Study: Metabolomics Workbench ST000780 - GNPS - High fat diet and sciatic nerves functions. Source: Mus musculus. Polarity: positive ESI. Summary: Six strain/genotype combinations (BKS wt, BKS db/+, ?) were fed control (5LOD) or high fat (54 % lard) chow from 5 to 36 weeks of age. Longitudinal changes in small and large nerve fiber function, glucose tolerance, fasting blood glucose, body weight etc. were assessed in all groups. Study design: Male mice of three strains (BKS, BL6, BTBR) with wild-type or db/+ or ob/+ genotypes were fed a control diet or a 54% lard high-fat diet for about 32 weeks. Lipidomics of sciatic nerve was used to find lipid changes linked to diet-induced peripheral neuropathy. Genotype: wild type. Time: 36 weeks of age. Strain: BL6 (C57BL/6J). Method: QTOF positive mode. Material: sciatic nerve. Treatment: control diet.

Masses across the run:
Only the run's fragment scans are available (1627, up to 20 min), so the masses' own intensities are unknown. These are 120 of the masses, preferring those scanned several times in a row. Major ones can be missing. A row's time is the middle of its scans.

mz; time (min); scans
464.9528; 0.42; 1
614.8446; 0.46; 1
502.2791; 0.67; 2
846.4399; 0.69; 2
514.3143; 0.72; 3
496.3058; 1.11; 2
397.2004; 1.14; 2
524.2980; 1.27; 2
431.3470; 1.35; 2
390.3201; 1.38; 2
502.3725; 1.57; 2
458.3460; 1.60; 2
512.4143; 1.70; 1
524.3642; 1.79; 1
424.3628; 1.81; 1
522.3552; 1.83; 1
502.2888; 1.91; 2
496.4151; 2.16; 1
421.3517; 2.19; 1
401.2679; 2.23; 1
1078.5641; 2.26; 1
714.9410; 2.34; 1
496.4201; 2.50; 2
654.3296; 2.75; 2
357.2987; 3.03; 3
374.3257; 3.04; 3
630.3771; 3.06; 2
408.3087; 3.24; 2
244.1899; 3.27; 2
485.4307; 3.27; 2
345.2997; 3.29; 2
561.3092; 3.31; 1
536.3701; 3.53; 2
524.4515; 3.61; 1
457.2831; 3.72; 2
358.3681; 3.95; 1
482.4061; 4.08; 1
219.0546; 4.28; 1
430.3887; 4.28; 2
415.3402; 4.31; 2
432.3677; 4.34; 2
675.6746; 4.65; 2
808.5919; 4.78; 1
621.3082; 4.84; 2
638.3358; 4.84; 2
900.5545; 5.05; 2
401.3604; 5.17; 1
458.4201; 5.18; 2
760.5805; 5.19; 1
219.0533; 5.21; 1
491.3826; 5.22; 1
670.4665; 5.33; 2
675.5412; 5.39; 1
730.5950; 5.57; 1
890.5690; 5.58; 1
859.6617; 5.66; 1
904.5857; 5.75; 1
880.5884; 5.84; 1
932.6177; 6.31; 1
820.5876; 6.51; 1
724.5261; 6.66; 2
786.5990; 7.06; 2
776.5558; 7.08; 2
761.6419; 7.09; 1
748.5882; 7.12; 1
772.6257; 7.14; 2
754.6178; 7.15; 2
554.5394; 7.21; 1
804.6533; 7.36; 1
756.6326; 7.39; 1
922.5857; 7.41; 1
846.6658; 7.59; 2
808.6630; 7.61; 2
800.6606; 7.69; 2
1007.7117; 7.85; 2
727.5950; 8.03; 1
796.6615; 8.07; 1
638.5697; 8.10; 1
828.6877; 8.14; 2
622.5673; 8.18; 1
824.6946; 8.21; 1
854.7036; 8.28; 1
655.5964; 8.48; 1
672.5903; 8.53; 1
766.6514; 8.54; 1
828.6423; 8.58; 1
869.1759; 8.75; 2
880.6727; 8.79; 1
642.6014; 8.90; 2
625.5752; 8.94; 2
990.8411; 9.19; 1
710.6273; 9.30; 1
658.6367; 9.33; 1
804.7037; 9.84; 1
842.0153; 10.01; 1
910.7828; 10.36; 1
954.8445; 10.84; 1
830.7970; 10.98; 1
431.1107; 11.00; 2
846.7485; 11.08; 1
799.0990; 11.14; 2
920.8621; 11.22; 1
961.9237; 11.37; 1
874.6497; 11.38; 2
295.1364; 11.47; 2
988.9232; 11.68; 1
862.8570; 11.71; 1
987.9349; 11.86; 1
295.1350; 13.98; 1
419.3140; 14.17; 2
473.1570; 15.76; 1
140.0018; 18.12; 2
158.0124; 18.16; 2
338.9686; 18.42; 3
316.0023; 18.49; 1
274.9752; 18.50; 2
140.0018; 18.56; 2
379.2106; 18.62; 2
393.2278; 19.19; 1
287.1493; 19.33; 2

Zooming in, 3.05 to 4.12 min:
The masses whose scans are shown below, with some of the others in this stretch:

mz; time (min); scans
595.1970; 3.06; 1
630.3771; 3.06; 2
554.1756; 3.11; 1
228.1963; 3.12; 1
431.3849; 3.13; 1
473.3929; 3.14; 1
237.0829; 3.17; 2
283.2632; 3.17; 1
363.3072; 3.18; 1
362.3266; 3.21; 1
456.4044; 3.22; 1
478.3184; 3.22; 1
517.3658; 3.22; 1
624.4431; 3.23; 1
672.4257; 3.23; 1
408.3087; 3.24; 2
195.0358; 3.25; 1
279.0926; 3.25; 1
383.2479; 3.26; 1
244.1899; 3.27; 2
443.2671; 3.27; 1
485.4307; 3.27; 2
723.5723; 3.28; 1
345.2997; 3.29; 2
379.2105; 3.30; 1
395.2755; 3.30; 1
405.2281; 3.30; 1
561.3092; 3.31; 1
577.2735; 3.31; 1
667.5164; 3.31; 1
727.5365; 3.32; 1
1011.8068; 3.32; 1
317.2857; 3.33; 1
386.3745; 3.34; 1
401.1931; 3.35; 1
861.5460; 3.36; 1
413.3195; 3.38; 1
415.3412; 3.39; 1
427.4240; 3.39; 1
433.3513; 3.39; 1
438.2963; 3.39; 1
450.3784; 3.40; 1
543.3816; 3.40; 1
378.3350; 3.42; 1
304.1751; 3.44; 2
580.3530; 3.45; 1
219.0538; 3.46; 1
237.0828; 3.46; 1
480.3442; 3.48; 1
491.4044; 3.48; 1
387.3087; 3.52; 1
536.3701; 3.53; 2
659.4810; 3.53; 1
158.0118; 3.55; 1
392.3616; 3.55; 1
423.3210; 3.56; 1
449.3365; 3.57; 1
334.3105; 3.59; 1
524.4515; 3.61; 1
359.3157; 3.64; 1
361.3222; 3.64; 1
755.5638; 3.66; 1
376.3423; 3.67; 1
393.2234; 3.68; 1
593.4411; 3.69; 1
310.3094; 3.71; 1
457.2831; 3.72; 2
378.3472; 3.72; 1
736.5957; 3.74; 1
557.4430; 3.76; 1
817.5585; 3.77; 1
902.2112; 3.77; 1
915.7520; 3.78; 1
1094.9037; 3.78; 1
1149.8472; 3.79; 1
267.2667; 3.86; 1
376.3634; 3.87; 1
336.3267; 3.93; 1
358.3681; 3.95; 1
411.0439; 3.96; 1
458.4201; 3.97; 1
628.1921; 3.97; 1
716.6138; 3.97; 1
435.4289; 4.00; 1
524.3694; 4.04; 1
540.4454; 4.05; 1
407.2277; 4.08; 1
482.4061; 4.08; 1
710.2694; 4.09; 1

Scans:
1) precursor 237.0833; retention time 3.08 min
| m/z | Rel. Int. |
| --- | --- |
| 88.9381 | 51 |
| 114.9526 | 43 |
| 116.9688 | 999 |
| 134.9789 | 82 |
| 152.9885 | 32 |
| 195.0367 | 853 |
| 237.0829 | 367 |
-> Reads as inorganic or metal-containing ion. Confidence 0.93.

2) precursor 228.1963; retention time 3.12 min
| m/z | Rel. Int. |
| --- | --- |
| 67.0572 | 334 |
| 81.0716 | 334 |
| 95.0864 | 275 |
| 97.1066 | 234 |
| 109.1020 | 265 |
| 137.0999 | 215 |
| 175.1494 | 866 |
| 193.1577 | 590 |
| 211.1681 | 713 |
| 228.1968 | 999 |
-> Tentative formulas, best first: C13H26NO2+ 0.68. Top candidate: [M+H]+ of C13H25NO2. Under C13H26NO2+: fragments: 211.1681 C13H23O2+, 193.1577 C13H21O+, 175.1494 C13H19+, 109.1020 C8H13+, 95.0864 C7H11+. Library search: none.

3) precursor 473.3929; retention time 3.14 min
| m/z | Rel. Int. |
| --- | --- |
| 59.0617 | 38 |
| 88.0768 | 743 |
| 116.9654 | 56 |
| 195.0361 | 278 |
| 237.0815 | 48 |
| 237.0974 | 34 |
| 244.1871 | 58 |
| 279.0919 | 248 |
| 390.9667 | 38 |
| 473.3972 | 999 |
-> By mass alone: 88.0768 C4H10NO+, 59.0617 C2H7N2+. No formula scored well. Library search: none.

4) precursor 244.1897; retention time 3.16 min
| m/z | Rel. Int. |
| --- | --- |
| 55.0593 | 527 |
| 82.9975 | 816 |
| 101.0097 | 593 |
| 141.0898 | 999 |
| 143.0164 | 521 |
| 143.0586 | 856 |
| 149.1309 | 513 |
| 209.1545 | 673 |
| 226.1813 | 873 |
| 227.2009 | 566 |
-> The ion is C13H26NO3+.

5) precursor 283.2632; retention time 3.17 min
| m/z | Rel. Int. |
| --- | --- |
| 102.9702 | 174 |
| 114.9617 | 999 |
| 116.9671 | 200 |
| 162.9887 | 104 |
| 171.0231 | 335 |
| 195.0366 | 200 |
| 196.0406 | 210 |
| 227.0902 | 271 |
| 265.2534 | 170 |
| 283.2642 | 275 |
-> The ion is C18H35O2+. Much of the strong signal is not assigned to this ion.

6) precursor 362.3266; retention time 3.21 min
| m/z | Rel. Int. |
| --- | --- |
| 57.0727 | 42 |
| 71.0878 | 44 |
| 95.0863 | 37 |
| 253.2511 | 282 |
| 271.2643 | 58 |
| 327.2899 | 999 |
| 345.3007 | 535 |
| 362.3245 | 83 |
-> Probably MG 17:0, C20H40O4, as [M+NH4]+. Confidence 0.83.
Fragment ions: 362.3245: precursor; 345.3007: C20H41O4+; 327.2899: C20H39O3+; 271.2643: C17H35O2+

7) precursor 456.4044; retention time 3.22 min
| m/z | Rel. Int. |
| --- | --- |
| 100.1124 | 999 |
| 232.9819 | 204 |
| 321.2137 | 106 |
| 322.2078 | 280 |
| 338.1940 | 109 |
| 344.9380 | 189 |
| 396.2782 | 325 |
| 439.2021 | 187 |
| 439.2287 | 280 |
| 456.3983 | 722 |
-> Best ion formula, uncertain: C27H54NO4+.

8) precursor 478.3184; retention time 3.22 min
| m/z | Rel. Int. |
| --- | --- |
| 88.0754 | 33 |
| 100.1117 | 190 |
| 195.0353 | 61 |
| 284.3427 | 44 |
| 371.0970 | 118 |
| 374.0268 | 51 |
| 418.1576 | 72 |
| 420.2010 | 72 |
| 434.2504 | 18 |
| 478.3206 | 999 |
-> By mass alone: 100.1117 C6H14N+, 88.0754 C4H10NO+. No formula scored well. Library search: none.

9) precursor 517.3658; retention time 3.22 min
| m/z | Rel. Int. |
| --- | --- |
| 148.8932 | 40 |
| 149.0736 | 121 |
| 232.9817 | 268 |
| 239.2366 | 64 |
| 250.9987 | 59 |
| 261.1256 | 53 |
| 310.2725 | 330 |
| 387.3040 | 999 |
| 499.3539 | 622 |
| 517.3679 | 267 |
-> C27H53N2O5S+; most likely C27H52N2O5S as [M+H]+. No structure assigned. Confidence 0.93.
Fragment ions: 517.3679: precursor; 499.3539: C27H51N2O4S+; 310.2725: C19H36NO2+; 239.2366: C16H31O+; 149.0736: C5H13N2OS+
Candidates for C27H52N2O5S [M+H]+, with the chance of each: 0.17 CCCCCCCCCCCCCCCC(=O)SCCNC(=O)CCNC(=O)C(O)C(C)(C)CO (in silico); 0.83 not listed

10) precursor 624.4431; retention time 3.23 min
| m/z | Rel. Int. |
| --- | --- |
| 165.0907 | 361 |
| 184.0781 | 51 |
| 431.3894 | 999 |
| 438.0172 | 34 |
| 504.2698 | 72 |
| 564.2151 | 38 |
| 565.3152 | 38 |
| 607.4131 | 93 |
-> C35H62NO8+; most likely C35H58O8 as [M+NH4]+. No structure assigned. Confidence 0.98.
Fragment ions: 431.3894: C29H51O2+; 165.0907: C10H13O2+
Candidates for C35H58O8 [M+NH4]+, with the chance of each: 0.23 Cc1c(C)c2c(c(C)c1OC1OC(C(=O)O)C(O)C(O)C1O)CCC(C)(CCCC(C)CCCC(C)CCCC(C)C)O2 (in silico); 0.77 not listed

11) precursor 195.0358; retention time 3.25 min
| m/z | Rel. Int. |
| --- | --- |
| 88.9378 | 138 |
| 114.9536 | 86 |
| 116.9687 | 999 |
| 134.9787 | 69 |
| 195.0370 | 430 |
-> Reads as inorganic or metal-containing ion. Confidence 0.80.

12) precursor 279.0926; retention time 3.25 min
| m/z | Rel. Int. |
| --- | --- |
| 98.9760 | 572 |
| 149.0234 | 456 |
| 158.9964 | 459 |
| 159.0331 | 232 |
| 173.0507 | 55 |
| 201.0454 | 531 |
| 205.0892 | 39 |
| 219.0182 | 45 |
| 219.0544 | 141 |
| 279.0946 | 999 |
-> The ion is C18H16OP+. Much of the strong signal is not assigned to this ion.

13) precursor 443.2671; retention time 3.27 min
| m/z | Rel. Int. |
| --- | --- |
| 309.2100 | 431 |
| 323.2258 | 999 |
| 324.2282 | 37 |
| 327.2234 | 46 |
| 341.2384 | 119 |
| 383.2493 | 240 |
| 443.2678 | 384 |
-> Precursor loses C2H4O2 to 383.2493. Tentative formulas, best first: C20H45O6P2+ 0.20. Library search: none.

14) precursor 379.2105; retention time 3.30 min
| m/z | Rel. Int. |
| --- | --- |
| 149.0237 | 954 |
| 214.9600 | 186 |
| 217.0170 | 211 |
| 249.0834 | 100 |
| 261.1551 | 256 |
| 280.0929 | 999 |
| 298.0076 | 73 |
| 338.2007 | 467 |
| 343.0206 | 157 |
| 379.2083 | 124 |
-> C21H31O6+; most likely C21H30O6 as [M+H]+. No structure assigned. This ion alone may not settle the call. Confidence 0.81.
Fragment ions: 379.2083: precursor; 280.0929: C14H16O6+•; 149.0237: C8H5O3+

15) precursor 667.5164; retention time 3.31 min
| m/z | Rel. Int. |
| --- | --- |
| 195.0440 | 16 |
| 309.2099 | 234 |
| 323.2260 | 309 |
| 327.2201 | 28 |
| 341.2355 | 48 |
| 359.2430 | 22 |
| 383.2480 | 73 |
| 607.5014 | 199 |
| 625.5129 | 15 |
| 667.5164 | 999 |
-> Precursor loses C2H4O2 to 607.5014. Tentative formulas, best first: C36H77O6P2+ 0.19. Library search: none.

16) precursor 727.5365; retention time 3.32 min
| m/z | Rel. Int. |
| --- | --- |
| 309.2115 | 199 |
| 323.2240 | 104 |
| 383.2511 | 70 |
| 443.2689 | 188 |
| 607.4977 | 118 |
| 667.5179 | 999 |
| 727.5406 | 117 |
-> Precursor loses C2H4O2 to 667.5179. Tentative formulas, best first: C40H76N2O7P+ 0.19. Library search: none.

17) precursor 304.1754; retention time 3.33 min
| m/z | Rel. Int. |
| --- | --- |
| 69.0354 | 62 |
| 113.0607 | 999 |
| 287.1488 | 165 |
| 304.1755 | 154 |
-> [M+NH4]+ of C14H22O6; a weak lead is C=C(C)C(=O)OCCOCCOCCOC(=O)C(=C)C or something close to it. Confidence 0.52. Likely class: Carboxylic acids and derivatives.
Fragment ions: 304.1755: precursor; 287.1488: C14H23O6+; 113.0607: C6H9O2+
Candidates for C14H22O6 [M+NH4]+, with the chance of each: 0.47 C=C(C)C(=O)OCCOCCOCCOC(=O)C(=C)C; 0.53 not listed

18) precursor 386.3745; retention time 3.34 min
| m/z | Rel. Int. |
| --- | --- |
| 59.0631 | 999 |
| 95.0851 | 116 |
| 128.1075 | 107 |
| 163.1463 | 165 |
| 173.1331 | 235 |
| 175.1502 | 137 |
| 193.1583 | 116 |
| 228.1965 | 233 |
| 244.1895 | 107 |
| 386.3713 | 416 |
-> By mass alone: 173.1331 C13H17+. No formula scored well. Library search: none.

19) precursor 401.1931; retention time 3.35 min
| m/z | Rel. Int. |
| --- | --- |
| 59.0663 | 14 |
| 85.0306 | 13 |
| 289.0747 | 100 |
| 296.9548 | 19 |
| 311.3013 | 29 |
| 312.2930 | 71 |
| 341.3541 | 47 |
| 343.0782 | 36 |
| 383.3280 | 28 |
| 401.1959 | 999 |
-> Comes out with scan 14, and the two masses fit one molecule, C21H30O6, as [M+H]+ there and [M+Na]+ here. That would make the ion C21H30NaO6+.

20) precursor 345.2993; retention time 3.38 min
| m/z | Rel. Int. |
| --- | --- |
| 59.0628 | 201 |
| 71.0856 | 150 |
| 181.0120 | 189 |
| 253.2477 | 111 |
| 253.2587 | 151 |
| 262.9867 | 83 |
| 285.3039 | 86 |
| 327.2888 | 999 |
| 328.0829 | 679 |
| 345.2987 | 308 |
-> Comes out with scan 6, and together they fit one molecule, C20H40O4, as [M+NH4]+ there and [M+H]+ here. So this ion is probably C20H41O4+.

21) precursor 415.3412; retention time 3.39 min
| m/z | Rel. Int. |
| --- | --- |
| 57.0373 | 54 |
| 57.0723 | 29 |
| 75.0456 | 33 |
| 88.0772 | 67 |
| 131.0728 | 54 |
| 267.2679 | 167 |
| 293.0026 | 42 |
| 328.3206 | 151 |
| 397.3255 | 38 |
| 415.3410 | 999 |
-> Best ion formula, uncertain: C24H47O5+. This scan alone may not settle the call.

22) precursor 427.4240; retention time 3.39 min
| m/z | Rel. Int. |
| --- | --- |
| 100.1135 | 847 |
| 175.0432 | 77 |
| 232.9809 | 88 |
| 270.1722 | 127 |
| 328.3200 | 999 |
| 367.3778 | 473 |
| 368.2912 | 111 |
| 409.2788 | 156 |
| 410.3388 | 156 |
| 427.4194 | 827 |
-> By mass alone: 100.1135 C6H14N+. No formula scored well. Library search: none.

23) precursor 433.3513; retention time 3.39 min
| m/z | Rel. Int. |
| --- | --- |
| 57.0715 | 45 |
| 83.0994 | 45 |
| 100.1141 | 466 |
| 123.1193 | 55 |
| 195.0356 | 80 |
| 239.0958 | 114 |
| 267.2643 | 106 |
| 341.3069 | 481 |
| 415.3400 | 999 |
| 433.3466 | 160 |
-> [M+H]+ of C24H48O6; a weak lead is 3-(2,3-Dihydroxypropoxy)-2-hydroxypropyl stearate, CCCCCCCCCCCCCCCCCC(=O)OCC(O)COCC(O)CO or something close to it. This scan alone may not settle the call. Confidence 0.51.
Fragment ions: 415.3400: C24H47O5+; 341.3069: C21H41O3+

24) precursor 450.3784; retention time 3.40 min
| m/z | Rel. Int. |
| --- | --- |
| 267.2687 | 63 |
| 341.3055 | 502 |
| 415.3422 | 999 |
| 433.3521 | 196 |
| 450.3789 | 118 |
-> Elutes with scan 23, and together they fit one molecule, C24H48O6, as [M+H]+ there and [M+NH4]+ here. [M+NH4]+ of C24H48O6; a weak lead is 3-(2,3-Dihydroxypropoxy)-2-hydroxypropyl stearate, CCCCCCCCCCCCCCCCCC(=O)OCC(O)COCC(O)CO or something close to it. Confidence 0.65. Likely class: Glycerolipids.
Fragment ions: 450.3789: precursor; 433.3521: C24H49O6+; 415.3422: C24H47O5+; 341.3055: C21H41O3+

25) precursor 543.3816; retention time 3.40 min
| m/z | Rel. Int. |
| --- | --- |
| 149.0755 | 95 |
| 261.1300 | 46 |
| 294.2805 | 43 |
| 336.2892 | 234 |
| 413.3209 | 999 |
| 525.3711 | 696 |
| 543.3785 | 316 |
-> C29H55N2O5S+; most likely C29H54N2O5S as [M+H]+. No structure assigned. Confidence 0.95. Likely class: Fatty Acyls.
Fragment ions: 543.3785: precursor; 525.3711: C29H53N2O4S+; 413.3209: C23H45N2O2S+; 336.2892: C21H38NO2+; 294.2805: C19H36NO+; 149.0755: C5H13N2OS+
Candidates for C29H54N2O5S [M+H]+, with the chance of each: 0.17 CCCCCCCCC=CCCCCCCCC(=O)SCCNC(=O)CCNC(=O)C(O)C(C)(C)CO (in silico); 0.83 not listed

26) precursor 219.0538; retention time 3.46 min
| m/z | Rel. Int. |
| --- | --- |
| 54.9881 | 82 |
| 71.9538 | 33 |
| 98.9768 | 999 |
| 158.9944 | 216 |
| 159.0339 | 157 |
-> Reads as metal adduct ion. Confidence 0.60.

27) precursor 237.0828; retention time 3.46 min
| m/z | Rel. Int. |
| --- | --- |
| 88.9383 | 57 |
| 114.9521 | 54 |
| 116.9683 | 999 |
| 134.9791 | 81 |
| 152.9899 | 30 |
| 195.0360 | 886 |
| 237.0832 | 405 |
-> Reads as inorganic or metal-containing ion. Confidence 0.93.

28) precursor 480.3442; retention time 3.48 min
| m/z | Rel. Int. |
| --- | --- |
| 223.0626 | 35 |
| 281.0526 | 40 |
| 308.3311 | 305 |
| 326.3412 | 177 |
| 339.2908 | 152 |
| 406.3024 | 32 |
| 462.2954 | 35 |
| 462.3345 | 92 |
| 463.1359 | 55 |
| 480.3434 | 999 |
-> A weak lead: LPC O-16:1, C24H50NO6P, [M+H]+. Confidence 0.65.
Fragment ions: 480.3434: precursor; 462.3345: C24H49NO5P+; 339.2908: C21H39O3+; 326.3412: C21H44NO+; 308.3311: C21H42N+

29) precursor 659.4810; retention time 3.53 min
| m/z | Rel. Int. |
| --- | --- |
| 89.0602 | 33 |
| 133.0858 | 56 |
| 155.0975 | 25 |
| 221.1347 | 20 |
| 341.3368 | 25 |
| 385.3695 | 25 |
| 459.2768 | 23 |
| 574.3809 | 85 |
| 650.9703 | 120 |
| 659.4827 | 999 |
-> By mass alone: 89.0602 C4H9O2+. Often a marker: 89.0602 (polyethylene glycol unit); isomers are possible. No formula scored well. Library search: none.

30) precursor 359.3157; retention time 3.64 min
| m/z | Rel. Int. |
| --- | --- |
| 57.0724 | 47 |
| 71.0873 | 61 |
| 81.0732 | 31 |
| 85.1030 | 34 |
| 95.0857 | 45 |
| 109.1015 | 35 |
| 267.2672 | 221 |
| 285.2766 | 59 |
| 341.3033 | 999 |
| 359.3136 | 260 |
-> Best ion formula, uncertain: C21H43O4+. This ion alone may not settle the call. Confidence 0.69.
Fragment ions: 359.3136: precursor; 341.3033: C21H41O3+; 267.2672: C18H35O+; 95.0857: C7H11+

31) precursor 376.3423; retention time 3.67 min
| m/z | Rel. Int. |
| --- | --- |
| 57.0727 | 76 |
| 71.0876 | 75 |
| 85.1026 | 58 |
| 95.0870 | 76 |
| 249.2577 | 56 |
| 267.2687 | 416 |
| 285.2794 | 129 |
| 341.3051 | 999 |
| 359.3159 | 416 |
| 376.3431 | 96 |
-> The ion is C21H46NO4+. Confidence 1.00. Likely class: Glycerolipids.
Fragment ions: 376.3431: precursor; 359.3159: C21H43O4+; 341.3051: C21H41O3+; 285.2794: C18H37O2+; 267.2687: C18H35O+; 249.2577: C18H33+; 95.0870: C7H11+; 85.1026: C6H13+

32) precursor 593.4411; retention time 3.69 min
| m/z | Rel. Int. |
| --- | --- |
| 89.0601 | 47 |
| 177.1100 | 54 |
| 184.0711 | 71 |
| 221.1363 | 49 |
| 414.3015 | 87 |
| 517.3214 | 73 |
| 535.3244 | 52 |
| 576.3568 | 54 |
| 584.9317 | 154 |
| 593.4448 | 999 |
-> By mass alone: 89.0601 C4H9O2+. Often a marker: 89.0601 (polyethylene glycol unit); isomers are possible. No formula scored well. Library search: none.

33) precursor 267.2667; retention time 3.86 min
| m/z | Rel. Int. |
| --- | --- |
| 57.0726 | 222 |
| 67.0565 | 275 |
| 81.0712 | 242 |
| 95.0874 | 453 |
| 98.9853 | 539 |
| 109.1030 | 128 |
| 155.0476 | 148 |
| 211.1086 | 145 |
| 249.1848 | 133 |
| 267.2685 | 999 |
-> The ion is C18H35O+. This scan alone may not settle the call. Much of the strong signal is not assigned to this ion.

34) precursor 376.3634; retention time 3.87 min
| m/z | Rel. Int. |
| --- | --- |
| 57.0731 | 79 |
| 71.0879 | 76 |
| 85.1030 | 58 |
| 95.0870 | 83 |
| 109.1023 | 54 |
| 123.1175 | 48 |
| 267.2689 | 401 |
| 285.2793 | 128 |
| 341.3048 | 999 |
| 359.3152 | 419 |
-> By mass alone: 109.1023 C8H13+, 95.0870 C7H11+. No formula scored well. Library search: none.

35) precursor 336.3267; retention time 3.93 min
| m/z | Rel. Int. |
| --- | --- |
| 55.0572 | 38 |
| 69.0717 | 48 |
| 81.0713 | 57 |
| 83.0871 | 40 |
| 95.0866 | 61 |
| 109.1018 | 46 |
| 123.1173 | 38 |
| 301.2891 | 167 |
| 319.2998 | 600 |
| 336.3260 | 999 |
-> The ion is C22H42NO+. Confidence 0.99.
Fragment ions: 336.3260: precursor; 319.2998: C22H39O+; 301.2891: C22H37+; 123.1173: C9H15+; 109.1018: C8H13+; 95.0866: C7H11+; 81.0713: C6H9+

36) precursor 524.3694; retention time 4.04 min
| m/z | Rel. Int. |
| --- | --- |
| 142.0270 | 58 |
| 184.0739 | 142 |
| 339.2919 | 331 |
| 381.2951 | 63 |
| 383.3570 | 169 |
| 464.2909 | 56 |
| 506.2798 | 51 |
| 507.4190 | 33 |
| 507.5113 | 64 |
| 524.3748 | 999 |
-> The ion is C26H55NO7P+. Confidence 0.97. Likely class: Glycerophospholipids.
Fragment ions: 524.3748: precursor; 339.2919: C21H39O3+; 184.0739: C5H15NO4P+; 142.0270: C2H9NO4P+

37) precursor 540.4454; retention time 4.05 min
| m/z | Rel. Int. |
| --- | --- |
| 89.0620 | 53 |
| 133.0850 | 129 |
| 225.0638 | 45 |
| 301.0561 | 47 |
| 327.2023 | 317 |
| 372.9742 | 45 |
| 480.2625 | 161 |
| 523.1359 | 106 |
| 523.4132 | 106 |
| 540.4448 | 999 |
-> [M+NH4]+ of C28H58O8; a weak lead is CCCCCCCCCCCCCCOCCOCCOCCOCCOCCOCCOCCO or something close to it.

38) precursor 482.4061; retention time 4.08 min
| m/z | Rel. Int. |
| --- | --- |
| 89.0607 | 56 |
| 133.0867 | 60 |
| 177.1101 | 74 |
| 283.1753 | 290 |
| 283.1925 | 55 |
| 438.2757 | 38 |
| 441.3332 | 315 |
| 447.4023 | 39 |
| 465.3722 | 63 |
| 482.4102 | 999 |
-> The ion is C25H56NO7+. This scan alone may not settle the call.

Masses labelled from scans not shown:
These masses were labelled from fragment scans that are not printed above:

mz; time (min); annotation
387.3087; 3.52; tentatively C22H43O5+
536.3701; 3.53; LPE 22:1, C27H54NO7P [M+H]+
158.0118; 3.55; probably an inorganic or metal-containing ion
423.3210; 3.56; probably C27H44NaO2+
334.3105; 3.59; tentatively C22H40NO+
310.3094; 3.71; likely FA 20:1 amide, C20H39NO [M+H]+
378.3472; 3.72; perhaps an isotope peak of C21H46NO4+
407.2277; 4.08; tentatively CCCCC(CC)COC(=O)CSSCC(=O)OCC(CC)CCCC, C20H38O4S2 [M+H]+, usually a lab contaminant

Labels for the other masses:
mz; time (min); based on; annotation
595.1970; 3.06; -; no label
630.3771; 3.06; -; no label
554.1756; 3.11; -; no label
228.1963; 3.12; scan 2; no label
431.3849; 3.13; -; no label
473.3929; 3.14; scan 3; no label
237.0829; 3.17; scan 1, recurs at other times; probably an inorganic or metal-containing ion (perhaps background, or a peak's tail)
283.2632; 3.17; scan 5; probably C18H35O2+ (the spectrum may be mixed)
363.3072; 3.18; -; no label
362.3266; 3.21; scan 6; likely MG 17:0, C20H40O4 [M+NH4]+
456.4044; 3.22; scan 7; tentatively C27H54NO4+
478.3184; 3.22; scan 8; no label
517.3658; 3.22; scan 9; probably C27H52N2O5S [M+H]+
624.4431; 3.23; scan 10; probably C35H58O8 [M+NH4]+
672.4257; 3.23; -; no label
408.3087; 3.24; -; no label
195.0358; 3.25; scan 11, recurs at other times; probably an inorganic or metal-containing ion (perhaps background, or a peak's tail)
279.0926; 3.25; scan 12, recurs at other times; probably C18H16OP+ (the spectrum may be mixed) (perhaps background, or a peak's tail)
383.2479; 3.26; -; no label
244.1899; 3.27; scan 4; probably C13H26NO3+
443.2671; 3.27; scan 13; no label
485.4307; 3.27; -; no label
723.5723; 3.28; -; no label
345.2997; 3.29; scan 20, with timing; probably [M+H]+ of the molecule that gives 362.3266 (likely MG 17:0)
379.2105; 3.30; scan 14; probably C21H30O6 [M+H]+
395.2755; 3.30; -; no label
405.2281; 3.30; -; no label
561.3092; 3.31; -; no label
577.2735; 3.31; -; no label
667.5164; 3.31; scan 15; no label
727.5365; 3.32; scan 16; no label
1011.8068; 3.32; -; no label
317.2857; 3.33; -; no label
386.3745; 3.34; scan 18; no label
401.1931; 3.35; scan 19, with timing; probably [M+Na]+ of the molecule that gives 379.2105 (C21H30O6)
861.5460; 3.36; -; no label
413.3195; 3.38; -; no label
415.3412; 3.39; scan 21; tentatively C24H47O5+
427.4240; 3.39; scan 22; no label
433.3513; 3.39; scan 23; tentatively 3-(2,3-Dihydroxypropoxy)-2-hydroxypropyl stearate or an isomer, C24H48O6 [M+H]+, usually a lab contaminant
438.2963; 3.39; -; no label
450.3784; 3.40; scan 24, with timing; probably [M+NH4]+ of the molecule that gives 433.3513 (C24H48O6), usually a lab contaminant
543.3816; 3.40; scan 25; probably C29H54N2O5S [M+H]+
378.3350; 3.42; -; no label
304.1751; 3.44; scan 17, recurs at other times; tentatively C=C(C)C(=O)OCCOCCOCCOC(=O)C(=C)C or an isomer, C14H22O6 [M+NH4]+, usually a lab contaminant (perhaps background, or a peak's tail)
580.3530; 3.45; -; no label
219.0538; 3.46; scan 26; probably a metal adduct ion
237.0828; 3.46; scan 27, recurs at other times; probably an inorganic or metal-containing ion (perhaps background, or a peak's tail)
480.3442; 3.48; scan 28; tentatively LPC O-16:1, C24H50NO6P [M+H]+
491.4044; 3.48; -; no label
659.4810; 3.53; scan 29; no label
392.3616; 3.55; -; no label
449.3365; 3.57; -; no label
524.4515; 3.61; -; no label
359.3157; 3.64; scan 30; tentatively C21H43O4+
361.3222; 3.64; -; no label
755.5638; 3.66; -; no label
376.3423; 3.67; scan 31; C21H46NO4+
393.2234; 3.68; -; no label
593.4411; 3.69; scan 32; no label
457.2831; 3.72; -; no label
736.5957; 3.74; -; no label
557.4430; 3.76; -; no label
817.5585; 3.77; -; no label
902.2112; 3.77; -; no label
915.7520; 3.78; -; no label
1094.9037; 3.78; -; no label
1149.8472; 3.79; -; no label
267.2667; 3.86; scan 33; probably C18H35O+ (the spectrum may be mixed)
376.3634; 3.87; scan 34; no label
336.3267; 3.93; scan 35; C22H42NO+
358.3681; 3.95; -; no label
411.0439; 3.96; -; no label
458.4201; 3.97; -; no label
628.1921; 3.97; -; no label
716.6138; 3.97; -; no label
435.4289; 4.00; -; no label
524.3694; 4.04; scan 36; C26H55NO7P+
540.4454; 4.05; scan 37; tentatively CCCCCCCCCCCCCCOCCOCCOCCOCCOCCOCCOCCO or an isomer, C28H58O8 [M+NH4]+, usually a lab contaminant
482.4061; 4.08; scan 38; probably C25H56NO7+
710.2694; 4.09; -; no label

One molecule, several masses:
- At 3.21 min, 2 masses probably come from one molecule, likely MG 17:0 (C20H40O4): 362.3266 [M+NH4]+ and 345.2997 [M+H]+.
- At 3.30 min, 2 masses probably come from one molecule, C21H30O6: 379.2105 [M+H]+ and 401.1931 [M+Na]+.
- At 3.39 min, 2 masses probably come from one molecule, tentatively 3-(2,3-Dihydroxypropoxy)-2-hydroxypropyl stearate or an isomer (C24H48O6), usually a lab contaminant: 433.3513 [M+H]+ and 450.3784 [M+NH4]+.